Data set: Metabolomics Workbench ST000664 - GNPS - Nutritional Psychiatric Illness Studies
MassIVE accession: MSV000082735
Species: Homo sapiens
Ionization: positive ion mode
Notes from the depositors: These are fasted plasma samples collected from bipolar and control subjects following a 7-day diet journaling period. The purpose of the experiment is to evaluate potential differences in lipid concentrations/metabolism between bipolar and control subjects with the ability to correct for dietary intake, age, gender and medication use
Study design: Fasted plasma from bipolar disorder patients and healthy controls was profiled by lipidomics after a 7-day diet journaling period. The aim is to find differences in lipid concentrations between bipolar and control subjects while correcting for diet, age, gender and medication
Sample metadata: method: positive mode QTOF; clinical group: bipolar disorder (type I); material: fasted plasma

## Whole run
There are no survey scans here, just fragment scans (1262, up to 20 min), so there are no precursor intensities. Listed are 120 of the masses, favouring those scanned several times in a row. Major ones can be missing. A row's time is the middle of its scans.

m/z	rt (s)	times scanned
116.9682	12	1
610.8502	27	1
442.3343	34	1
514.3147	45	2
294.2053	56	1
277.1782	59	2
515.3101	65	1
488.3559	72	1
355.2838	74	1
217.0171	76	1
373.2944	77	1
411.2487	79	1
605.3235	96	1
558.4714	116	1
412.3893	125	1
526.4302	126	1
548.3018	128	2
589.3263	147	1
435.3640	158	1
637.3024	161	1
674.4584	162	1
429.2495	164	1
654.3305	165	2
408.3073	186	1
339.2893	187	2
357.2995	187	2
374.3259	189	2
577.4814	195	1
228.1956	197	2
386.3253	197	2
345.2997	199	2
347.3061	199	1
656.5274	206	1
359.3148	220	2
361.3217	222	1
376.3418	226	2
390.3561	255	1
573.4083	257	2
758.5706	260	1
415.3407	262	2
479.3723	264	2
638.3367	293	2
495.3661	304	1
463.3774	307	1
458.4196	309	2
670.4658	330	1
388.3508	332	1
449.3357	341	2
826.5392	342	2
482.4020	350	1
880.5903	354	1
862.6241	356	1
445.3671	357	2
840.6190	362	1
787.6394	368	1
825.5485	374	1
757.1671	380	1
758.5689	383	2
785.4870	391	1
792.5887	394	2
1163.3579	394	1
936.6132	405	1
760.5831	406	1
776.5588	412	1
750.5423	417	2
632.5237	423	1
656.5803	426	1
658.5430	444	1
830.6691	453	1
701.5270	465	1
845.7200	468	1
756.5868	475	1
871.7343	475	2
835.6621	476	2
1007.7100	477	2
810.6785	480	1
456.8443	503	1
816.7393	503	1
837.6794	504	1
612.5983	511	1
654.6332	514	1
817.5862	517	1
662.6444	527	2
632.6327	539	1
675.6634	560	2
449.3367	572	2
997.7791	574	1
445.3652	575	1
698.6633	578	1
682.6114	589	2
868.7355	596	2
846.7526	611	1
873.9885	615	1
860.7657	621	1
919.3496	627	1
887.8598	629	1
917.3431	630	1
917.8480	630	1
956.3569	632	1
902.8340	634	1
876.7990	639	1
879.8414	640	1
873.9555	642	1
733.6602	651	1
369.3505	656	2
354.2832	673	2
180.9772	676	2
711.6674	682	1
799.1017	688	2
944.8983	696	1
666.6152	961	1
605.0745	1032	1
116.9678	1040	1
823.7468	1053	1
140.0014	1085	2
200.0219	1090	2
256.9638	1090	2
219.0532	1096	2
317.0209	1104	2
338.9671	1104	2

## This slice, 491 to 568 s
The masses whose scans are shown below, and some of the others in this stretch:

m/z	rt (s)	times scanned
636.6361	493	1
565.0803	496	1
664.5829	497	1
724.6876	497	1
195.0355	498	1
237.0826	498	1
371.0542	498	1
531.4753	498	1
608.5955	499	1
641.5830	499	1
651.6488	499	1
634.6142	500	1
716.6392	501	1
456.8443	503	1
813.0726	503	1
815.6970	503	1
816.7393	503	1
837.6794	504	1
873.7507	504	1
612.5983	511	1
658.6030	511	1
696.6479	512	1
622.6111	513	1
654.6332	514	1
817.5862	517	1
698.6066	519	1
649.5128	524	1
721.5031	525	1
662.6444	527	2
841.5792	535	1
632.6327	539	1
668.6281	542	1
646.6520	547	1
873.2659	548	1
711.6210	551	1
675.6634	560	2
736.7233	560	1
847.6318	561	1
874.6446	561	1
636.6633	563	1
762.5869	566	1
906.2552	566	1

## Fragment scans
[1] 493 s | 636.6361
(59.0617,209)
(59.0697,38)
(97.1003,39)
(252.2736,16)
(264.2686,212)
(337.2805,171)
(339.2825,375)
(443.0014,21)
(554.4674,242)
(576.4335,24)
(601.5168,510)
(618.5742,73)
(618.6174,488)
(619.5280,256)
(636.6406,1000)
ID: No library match. No confident formula. Low-mass fragments fit 97.1003 C7H13+, 59.0617 C2H7N2+.

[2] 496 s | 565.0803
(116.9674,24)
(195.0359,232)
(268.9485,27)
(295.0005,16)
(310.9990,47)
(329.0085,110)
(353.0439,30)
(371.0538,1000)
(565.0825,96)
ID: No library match. Tentative formulas, best first: C27H22N2O8PS+, score 0.10.

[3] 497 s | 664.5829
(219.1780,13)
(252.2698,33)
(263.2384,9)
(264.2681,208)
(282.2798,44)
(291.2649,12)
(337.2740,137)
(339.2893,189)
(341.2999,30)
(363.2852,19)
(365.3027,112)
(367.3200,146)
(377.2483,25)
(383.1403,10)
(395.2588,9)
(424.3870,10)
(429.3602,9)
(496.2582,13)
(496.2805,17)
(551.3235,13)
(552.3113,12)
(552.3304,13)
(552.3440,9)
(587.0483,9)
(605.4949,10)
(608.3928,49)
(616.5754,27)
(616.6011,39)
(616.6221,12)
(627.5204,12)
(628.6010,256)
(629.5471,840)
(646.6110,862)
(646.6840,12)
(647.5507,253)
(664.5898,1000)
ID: Composition C41H78NO5+; not identified further. Confidence 1.00.
Peaks:
  m/z 664.5898 C41H78NO5+ (precursor)
  m/z 629.5471 C41H73O4+
  m/z 367.3200 C23H43O3+
  m/z 339.2893 C21H39O3+
  m/z 337.2740 C21H37O3+
  m/z 282.2798 C18H36NO+
  m/z 264.2681 C18H34N+

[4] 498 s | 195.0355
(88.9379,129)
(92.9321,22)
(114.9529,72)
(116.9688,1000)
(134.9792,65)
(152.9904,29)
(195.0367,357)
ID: Reads as inorganic or metal-containing ion. Confidence 0.80.

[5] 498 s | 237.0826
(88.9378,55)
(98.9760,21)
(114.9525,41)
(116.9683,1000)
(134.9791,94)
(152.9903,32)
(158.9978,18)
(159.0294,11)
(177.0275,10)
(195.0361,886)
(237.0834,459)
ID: Reads as inorganic or metal-containing ion. Confidence 0.93.

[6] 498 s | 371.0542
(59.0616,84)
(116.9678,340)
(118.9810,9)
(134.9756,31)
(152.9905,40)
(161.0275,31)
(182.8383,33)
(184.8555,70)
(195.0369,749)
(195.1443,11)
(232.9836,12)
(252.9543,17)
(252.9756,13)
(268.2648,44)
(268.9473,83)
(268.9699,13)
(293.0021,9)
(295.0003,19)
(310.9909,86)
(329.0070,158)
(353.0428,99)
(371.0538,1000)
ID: Reads as metal adduct ion. Confidence 0.78.

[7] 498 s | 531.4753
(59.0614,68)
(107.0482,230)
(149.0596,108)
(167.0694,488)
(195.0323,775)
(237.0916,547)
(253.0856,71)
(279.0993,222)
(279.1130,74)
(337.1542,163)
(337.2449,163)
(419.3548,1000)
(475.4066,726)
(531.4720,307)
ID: Ion formula probably C35H63O3+. This scan alone may not settle the call.

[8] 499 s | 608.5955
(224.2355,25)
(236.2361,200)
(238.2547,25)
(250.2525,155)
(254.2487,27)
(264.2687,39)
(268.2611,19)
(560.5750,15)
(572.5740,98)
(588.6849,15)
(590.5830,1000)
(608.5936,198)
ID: Composition C39H78NO3+; not identified further.

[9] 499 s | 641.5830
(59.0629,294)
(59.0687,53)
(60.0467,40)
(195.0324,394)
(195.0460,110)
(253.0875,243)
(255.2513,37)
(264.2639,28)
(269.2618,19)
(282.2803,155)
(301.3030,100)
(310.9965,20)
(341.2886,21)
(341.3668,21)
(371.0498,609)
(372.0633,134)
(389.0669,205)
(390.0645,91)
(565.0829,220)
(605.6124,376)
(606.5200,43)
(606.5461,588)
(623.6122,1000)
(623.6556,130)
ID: Ion formula probably C38H77N2O5+.

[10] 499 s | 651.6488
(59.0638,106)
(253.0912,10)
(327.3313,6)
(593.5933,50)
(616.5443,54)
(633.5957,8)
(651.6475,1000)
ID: Reads as inorganic or metal-containing ion. This scan alone may not settle the call. Confidence 0.78.

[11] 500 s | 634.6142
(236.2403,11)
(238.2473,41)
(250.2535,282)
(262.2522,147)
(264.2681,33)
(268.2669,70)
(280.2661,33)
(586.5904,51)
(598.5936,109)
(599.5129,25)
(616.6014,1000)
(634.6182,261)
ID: Ion C41H80NO3+, likely [M+H]+ of C41H79NO3; structure open. Confidence 0.99.
Peaks:
  m/z 634.6182 C41H80NO3+ (precursor)
  m/z 616.6014 C41H78NO2+
  m/z 598.5936 C41H76NO+
  m/z 586.5904 C40H76NO+
  m/z 262.2522 C18H32N+
  m/z 250.2535 C17H32N+

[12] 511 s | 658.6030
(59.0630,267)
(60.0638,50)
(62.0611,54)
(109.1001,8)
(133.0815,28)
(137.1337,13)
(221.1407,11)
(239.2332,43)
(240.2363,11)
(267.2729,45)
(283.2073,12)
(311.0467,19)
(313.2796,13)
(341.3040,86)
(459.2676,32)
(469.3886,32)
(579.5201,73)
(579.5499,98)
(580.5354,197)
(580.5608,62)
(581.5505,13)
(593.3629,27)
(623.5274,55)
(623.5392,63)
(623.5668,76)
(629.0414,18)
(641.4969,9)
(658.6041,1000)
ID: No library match. No confident formula. Precursor loses H2O + NH3 to 623.5668, C6H6 to 580.5608. Low-mass fragments fit 62.0611 C2H8NO+.

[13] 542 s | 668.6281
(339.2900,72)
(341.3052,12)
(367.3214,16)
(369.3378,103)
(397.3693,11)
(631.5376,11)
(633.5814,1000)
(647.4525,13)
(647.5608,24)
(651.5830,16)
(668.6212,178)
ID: Ion formula probably C43H83NNaO2+. Another ion of the same compound would help confirm this.

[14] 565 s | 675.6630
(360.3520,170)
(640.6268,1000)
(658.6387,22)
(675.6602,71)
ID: Ion formula probably C45H87O3+. Another ion of the same compound would help confirm this.

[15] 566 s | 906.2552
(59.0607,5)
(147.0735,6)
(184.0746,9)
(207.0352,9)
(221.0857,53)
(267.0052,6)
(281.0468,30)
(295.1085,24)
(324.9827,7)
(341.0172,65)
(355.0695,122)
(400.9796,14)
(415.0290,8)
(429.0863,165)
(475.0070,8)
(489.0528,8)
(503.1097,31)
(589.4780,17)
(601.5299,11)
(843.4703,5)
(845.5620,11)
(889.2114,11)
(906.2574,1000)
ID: Reads as siloxane background ion. Confidence 0.95.

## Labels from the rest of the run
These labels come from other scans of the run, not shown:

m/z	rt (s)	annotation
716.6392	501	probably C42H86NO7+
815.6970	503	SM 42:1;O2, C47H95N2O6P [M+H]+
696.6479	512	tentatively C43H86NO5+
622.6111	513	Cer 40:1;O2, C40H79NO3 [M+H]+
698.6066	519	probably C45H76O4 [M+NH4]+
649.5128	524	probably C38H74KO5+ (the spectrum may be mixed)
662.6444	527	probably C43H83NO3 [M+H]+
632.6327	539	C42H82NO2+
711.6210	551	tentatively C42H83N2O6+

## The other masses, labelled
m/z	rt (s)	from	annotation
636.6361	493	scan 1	unknown
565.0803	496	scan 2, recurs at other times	unknown (perhaps background, or a peak's tail)
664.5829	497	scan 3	C41H78NO5+
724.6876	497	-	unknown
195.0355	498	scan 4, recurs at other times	probably an inorganic or metal-containing ion (perhaps background, or a peak's tail)
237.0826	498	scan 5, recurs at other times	probably an inorganic or metal-containing ion (perhaps background, or a peak's tail)
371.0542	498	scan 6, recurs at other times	probably a metal adduct ion (perhaps background, or a peak's tail)
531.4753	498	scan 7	tentatively C35H63O3+
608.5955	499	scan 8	probably C39H78NO3+
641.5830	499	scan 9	tentatively C38H77N2O5+
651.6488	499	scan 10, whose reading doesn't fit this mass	unknown
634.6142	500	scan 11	probably C41H79NO3 [M+H]+
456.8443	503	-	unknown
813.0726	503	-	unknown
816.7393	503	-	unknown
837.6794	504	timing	probably [M+Na]+ of the molecule that gives 815.6970 (SM 42:1;O2)
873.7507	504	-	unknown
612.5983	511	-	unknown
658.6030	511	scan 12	unknown
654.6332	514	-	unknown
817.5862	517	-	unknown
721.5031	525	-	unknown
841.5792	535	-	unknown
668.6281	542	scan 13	tentatively C43H83NNaO2+
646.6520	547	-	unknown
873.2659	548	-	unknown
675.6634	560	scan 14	tentatively C45H87O3+
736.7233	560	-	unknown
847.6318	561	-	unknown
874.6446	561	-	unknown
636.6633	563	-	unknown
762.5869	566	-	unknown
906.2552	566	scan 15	probably a siloxane background ion

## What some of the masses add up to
- At 503 s, 2 masses probably come from one molecule, SM 42:1;O2 (C47H95N2O6P): 815.6970 [M+H]+ and 837.6794 [M+Na]+.